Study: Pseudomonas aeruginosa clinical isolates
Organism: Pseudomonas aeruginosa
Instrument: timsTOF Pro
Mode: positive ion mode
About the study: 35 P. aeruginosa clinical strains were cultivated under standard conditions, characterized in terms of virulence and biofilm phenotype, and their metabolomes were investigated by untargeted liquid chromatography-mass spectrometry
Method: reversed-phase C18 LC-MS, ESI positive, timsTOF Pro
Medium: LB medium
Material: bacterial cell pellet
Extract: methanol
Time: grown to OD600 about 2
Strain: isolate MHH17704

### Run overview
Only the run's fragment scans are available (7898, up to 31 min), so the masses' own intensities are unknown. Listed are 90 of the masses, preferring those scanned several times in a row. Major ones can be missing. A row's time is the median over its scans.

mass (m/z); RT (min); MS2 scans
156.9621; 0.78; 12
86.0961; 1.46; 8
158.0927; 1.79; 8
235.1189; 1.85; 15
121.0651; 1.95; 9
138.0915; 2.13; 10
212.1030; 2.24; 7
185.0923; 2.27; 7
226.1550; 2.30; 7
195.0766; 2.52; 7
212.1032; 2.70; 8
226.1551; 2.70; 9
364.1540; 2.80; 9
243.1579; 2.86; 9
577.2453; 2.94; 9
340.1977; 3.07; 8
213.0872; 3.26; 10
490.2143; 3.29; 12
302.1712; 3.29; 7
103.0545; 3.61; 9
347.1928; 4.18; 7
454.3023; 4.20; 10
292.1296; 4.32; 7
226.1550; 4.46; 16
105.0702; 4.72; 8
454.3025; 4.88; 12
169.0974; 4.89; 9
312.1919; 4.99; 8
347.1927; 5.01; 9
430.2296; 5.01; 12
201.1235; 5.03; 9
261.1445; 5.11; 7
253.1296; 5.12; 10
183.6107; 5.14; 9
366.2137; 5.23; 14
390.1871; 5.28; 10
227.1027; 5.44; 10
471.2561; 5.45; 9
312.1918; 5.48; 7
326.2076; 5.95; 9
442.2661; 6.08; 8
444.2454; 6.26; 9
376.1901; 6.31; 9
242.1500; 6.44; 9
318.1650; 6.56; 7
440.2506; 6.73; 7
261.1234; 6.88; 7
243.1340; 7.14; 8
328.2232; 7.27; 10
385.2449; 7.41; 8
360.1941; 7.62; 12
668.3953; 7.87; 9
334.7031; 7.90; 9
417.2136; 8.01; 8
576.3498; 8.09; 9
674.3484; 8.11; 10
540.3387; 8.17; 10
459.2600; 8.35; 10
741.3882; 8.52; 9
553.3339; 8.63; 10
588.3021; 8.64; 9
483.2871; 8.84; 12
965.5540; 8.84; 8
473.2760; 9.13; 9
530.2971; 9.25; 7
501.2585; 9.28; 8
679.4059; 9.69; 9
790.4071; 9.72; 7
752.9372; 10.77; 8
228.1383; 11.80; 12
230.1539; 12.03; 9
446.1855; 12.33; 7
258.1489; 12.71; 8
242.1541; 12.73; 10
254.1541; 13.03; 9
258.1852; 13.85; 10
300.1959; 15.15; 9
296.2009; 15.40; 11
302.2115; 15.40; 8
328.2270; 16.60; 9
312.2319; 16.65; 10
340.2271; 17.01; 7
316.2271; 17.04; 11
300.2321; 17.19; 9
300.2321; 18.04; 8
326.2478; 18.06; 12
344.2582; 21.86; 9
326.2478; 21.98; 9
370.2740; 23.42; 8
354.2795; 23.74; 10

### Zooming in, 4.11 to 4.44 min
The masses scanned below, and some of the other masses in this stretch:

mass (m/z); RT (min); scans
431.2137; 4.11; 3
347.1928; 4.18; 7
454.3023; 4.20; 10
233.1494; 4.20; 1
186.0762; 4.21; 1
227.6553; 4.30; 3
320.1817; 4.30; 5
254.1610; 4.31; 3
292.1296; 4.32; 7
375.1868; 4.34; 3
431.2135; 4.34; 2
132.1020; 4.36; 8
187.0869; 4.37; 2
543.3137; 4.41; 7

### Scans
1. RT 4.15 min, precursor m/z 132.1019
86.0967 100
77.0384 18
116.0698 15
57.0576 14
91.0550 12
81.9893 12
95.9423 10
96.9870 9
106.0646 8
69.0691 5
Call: C6H14NO2+; most likely C6H13NO2 as [M+H]+. No structure assigned. Estimated probability 0.98.
Assigned peaks: 116.0698 C5H10NO2+ (loss of CH4); 86.0967 C5H12N+ (loss of CH2O2); 69.0691 C5H9+ (loss of CH5NO2)

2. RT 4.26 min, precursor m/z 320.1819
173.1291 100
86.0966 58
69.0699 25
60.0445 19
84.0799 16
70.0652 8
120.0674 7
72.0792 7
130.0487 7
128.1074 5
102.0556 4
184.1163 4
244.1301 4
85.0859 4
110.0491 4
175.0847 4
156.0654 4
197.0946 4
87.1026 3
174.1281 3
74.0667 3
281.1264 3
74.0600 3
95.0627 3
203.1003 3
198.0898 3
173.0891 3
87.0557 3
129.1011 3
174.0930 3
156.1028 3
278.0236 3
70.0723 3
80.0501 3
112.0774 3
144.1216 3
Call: C13H26N3O6+; most likely C13H25N3O6 as [M+H]+. No structure assigned. Estimated probability 0.94.
Assigned peaks: 244.1301 C10H18N3O4+ (loss of C3H8O2); 173.1291 C8H17N2O2+; 128.1074 C7H14NO+; 102.0556 C4H8NO2+; 86.0966 C5H12N+; 70.0652 C4H8N+; 69.0699 C5H9+; 60.0445 C2H6NO+

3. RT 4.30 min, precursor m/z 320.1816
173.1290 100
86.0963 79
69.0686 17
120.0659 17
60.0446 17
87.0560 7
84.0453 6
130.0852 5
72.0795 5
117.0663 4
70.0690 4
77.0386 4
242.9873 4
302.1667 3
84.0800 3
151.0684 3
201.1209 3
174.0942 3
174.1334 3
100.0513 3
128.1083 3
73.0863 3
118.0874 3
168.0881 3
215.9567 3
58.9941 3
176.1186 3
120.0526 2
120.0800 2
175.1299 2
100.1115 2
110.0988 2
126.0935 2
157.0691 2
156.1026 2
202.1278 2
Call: C13H26N3O6+; most likely C13H25N3O6 as [M+H]+. No structure assigned. Estimated probability 0.95.
Assigned peaks: 173.1290 C8H17N2O2+; 120.0659 C4H10NO3+; 87.0560 C3H7N2O+; 86.0963 C5H12N+; 84.0453 C4H6NO+; 60.0446 C2H6NO+

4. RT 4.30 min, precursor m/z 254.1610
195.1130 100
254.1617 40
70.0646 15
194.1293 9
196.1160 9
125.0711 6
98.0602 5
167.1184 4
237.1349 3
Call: Ion formula C11H20N5O2+; adduct and structure open. Estimated probability 1.00. Likely class: Carboxylic acids and derivatives.
Assigned peaks: 254.1617 precursor; 195.1130 C10H15N2O2+ (loss of CH5N3); 194.1293 C10H16N3O+ (loss of CH4N2O); 167.1184 C9H15N2O+ (loss of C2H5N3O); 125.0711 C6H9N2O+; 98.0602 C5H8NO+; 70.0646 C4H8N+

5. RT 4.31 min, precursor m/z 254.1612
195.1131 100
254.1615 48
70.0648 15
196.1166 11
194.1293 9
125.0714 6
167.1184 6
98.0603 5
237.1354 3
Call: Ion formula C11H20N5O2+; adduct and structure open. Estimated probability 1.00. Likely class: Carboxylic acids and derivatives.
Assigned peaks: 254.1615 precursor; 195.1131 C10H15N2O2+ (loss of CH5N3); 194.1293 C10H16N3O+ (loss of CH4N2O); 167.1184 C9H15N2O+ (loss of C2H5N3O); 125.0714 C6H9N2O+; 98.0603 C5H8NO+; 70.0648 C4H8N+

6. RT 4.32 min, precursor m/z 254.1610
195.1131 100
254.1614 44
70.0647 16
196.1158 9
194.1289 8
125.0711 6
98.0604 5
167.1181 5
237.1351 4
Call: Ion formula C11H20N5O2+; adduct and structure open. Estimated probability 1.00. Likely class: Carboxylic acids and derivatives.
Assigned peaks: 254.1614 precursor; 195.1131 C10H15N2O2+ (loss of CH5N3); 194.1289 C10H16N3O+ (loss of CH4N2O); 167.1181 C9H15N2O+ (loss of C2H5N3O); 125.0711 C6H9N2O+; 98.0604 C5H8NO+; 70.0647 C4H8N+

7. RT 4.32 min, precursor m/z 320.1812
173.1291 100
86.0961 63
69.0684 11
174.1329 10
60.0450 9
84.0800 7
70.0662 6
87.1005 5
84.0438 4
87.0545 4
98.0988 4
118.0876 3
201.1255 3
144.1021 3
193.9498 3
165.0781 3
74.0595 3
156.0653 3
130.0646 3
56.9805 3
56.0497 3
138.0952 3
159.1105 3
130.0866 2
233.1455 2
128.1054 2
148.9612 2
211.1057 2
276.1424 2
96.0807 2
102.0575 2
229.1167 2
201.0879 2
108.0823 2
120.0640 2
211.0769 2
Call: C13H26N3O6+; most likely C13H25N3O6 as [M+H]+. No structure assigned. Estimated probability 0.95.
Assigned peaks: 173.1291 C8H17N2O2+; 86.0961 C5H12N+; 84.0800 C5H10N+; 70.0662 C4H8N+; 60.0450 C2H6NO+

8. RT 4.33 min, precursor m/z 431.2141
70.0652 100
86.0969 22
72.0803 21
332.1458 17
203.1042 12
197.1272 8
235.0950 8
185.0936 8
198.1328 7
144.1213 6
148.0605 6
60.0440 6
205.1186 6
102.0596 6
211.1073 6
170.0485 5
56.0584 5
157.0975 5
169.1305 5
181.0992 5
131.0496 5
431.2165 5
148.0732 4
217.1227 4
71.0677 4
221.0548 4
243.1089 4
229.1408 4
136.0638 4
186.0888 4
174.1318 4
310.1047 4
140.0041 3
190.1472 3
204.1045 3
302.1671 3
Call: C18H31N4O8+; most likely C18H30N4O8 as [M+H]+. No structure assigned. Estimated probability 0.94. Likely class: Polypeptides.
Assigned peaks: 431.2165 precursor; 332.1458 C13H22N3O7+ (loss of C5H9NO); 243.1089 C9H15N4O4+; 217.1227 C14H17O2+; 211.1073 C10H15N2O3+; 205.1186 C8H17N2O4+; 157.0975 C7H13N2O2+; 148.0605 C5H10NO4+; 131.0496 C9H7O+; 86.0969 C5H12N+; 72.0803 C4H10N+; 70.0652 C4H8N+; 60.0440 C2H6NO+
Chance of each structure for C18H30N4O8 [M+H]+: CC(C)C(N)C(=O)N1CCCC1C(=O)NC(CO)C(=O)NC(CCC(=O)O)C(=O)O (in silico) (0.20); other (0.80)

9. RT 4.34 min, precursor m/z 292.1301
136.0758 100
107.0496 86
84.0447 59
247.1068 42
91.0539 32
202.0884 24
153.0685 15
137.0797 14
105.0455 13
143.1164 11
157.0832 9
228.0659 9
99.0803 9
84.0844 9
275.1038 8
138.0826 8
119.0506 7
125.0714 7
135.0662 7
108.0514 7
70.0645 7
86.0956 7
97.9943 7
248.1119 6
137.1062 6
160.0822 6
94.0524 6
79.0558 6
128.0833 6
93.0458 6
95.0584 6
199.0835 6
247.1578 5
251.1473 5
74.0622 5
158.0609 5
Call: C14H18N3O4+; most likely C14H17N3O4 as [M+H]+. No structure assigned. Estimated probability 0.79.
Assigned peaks: 275.1038 C14H15N2O4+ (loss of NH3); 228.0659 C13H10NO3+; 158.0609 C10H8NO+; 136.0758 C8H10NO+; 135.0662 C5H11O4+; 125.0714 C6H9N2O+; 107.0496 C7H7O+; 105.0455 C6H5N2+; 99.0803 C6H11O+; 93.0458 C5H5N2+; 91.0539 C7H7+; 86.0956 C5H12N+; 84.0447 C4H6NO+; 70.0645 C4H8N+

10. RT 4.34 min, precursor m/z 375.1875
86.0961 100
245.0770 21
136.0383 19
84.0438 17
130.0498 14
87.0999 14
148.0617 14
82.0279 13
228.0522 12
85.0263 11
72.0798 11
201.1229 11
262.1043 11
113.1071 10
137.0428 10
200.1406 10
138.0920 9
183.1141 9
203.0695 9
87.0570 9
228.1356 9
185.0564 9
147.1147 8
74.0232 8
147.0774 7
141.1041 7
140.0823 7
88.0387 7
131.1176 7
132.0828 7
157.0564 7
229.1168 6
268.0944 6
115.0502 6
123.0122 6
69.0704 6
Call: C15H27N4O7+; most likely C15H26N4O7 as [M+H]+. No structure assigned. Estimated probability 0.93.
Assigned peaks: 262.1043 C9H16N3O6+; 245.0770 C9H13N2O6+; 201.1229 C9H17N2O3+; 200.1406 C9H18N3O2+; 185.0564 C7H9N2O4+; 183.1141 C9H15N2O2+; 147.0774 C5H11N2O3+; 140.0823 C6H10N3O+; 138.0920 C8H12NO+; 136.0383 C5H4N4O+•; 131.1176 C6H15N2O+; 130.0498 C5H8NO3+; 115.0502 C4H7N2O2+; 113.1071 C6H13N2+; 88.0387 C3H6NO2+; 86.0961 C5H12N+; 84.0438 C4H6NO+; 74.0232 C2H4NO2+; 69.0704 C5H9+
Chance of each structure for C15H26N4O7 [M+H]+: Leu-Asn-Glu, CC(C)CC(N)C(=O)NC(CC(N)=O)C(=O)NC(CCC(=O)O)C(=O)O (0.27); Ile-Asn-Glu, CCC(C)C(N)C(=O)NC(CC(N)=O)C(=O)NC(CCC(=O)O)C(=O)O (0.06); other (0.67)

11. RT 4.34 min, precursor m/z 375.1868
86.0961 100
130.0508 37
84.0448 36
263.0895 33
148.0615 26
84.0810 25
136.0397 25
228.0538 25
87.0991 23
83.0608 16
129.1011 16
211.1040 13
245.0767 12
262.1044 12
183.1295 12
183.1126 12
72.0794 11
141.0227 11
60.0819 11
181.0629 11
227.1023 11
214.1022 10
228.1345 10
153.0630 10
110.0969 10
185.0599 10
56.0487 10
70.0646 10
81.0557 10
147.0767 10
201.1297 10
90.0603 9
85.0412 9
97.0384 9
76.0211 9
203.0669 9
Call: Ion formula probably C15H27N4O7+. Estimated probability 0.58.
Assigned peaks: 263.0895 C12H13N3O4+•; 262.1044 C9H16N3O6+; 245.0767 C9H13N2O6+; 228.1345 C10H18N3O3+; 228.0538 C12H8N2O3+•; 227.1023 C10H15N2O4+; 211.1040 C5H15N4O5+; 203.0669 C7H11N2O5+; 185.0599 C12H9O2+; 183.1126 C9H15N2O2+; 181.0629 C11H7N3+•; 148.0615 C5H10NO4+; 147.0767 C5H11N2O3+; 136.0397 C7H6NO2+; 130.0508 C5H8NO3+; 110.0969 C7H12N+; 86.0961 C5H12N+; 84.0810 C5H10N+; 84.0448 C4H6NO+; 83.0608 C4H7N2+; 70.0646 C4H8N+; 56.0487 C3H6N+
Chance of each structure for C15H26N4O7 [M+H]+: Leu-Asp-Gln, CC(C)CC(N)C(=O)NC(CC(=O)O)C(=O)NC(CCC(N)=O)C(=O)O (0.15); Leu-Asn-Glu, CC(C)CC(N)C(=O)NC(CC(N)=O)C(=O)NC(CCC(=O)O)C(=O)O (0.08); Ile-Asn-Glu, CCC(C)C(N)C(=O)NC(CC(N)=O)C(=O)NC(CCC(=O)O)C(=O)O (0.06); Ile-Asp-Gln, CCC(C)C(N)C(=O)NC(CC(=O)O)C(=O)NC(CCC(N)=O)C(=O)O (0.05); other (0.66)

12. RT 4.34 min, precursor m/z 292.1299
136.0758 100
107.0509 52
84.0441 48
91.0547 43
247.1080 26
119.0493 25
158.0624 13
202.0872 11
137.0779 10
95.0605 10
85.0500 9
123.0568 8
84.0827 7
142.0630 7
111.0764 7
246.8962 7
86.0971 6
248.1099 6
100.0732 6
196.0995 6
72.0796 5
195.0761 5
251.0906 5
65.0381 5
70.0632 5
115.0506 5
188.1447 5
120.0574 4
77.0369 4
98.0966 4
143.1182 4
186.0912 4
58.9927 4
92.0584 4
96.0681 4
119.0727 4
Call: C14H18N3O4+; most likely C14H17N3O4 as [M+H]+. No structure assigned. Estimated probability 0.79. Likely class: Carboxylic acids and derivatives.
Assigned peaks: 247.1080 C13H15N2O3+ (loss of CH3NO); 202.0872 C12H12NO2+ (loss of C2H6N2O2); 195.0761 C9H11N2O3+ (loss of C5H7NO); 186.0912 C12H12NO+; 136.0758 C8H10NO+; 119.0493 C8H7O+; 115.0506 C4H7N2O2+; 98.0966 C6H12N+; 95.0605 C5H7N2+; 91.0547 C7H7+; 86.0971 C5H12N+; 84.0441 C4H6NO+; 65.0381 C5H5+

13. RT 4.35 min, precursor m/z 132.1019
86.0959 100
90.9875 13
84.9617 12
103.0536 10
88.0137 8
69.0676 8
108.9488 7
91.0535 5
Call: [M+H]+ of C6H13NO2; a weak lead is Leucine, CC(C)CC(N)C(=O)O or something close to it. Estimated probability 0.58.
Assigned peaks: 86.0959 C5H12N+ (loss of CH2O2)

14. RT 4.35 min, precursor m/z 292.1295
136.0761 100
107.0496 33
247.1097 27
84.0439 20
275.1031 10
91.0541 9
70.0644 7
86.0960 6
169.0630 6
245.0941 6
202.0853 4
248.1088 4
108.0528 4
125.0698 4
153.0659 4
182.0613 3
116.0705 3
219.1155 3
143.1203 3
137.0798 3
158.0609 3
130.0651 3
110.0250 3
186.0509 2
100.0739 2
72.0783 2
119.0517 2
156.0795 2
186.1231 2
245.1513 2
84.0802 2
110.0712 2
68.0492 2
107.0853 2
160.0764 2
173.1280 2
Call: C14H18N3O4+; most likely C14H17N3O4 as [M+H]+. No structure assigned. Estimated probability 0.80.
Assigned peaks: 275.1031 C14H15N2O4+ (loss of NH3); 136.0761 C8H10NO+; 107.0496 C7H7O+; 91.0541 C7H7+; 86.0960 C5H12N+; 84.0439 C4H6NO+; 70.0644 C4H8N+

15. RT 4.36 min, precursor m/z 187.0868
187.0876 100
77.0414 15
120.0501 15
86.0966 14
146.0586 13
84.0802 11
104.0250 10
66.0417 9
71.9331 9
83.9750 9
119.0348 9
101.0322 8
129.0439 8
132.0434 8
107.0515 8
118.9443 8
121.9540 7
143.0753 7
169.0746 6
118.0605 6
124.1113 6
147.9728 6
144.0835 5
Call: Ion formula probably C11H11N2O+. A better scan would help confirm this.

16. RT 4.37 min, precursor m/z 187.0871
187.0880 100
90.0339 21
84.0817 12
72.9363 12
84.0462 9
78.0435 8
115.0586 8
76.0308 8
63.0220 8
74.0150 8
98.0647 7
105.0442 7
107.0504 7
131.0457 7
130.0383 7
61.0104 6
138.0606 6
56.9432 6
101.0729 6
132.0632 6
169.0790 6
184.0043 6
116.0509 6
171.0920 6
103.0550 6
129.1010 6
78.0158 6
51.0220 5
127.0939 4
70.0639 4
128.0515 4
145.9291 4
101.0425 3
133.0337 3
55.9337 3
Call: Ion formula probably C11H11N2O+. A better scan would help confirm this.

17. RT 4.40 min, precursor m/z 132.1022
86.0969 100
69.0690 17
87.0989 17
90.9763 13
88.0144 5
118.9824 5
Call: C6H14NO2+; most likely C6H13NO2 as [M+H]+. No structure assigned. Estimated probability 0.91. Likely class: Carboxylic acids and derivatives. A better scan would help confirm this.
Assigned peaks: 86.0969 C5H12N+ (loss of CH2O2)
Chance of each structure for C6H13NO2 [M+H]+: Leucine, CC(C)CC(N)C(=O)O (0.19); Isoleucine, CCC(C)C(N)C(=O)O (0.06); N-Methylvaline, CNC(C(=O)O)C(C)C (0.04); other (0.71)

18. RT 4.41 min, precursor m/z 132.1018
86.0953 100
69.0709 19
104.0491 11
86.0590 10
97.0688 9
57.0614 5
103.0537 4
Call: Ion formula C6H14NO2+; adduct and structure open. A better scan would help confirm this.

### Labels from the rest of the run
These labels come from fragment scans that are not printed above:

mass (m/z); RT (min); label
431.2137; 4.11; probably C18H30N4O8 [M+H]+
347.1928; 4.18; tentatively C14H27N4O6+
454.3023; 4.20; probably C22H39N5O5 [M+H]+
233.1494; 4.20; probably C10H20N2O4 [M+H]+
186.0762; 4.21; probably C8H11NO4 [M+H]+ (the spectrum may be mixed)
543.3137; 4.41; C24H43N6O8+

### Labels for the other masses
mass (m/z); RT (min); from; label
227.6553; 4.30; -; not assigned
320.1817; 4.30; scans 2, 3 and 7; probably C13H25N3O6 [M+H]+
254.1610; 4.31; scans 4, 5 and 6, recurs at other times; C11H20N5O2+ (perhaps background, or a peak's tail)
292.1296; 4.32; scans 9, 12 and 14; probably C14H17N3O4 [M+H]+
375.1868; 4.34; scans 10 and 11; probably C15H26N4O7 [M+H]+
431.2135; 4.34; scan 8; probably C18H30N4O8 [M+H]+
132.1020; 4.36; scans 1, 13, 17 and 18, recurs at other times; tentatively Leucine or an isomer, C6H13NO2 [M+H]+ (perhaps background, or a peak's tail)
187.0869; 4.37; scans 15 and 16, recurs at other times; tentatively C11H11N2O+ (perhaps background, or a peak's tail)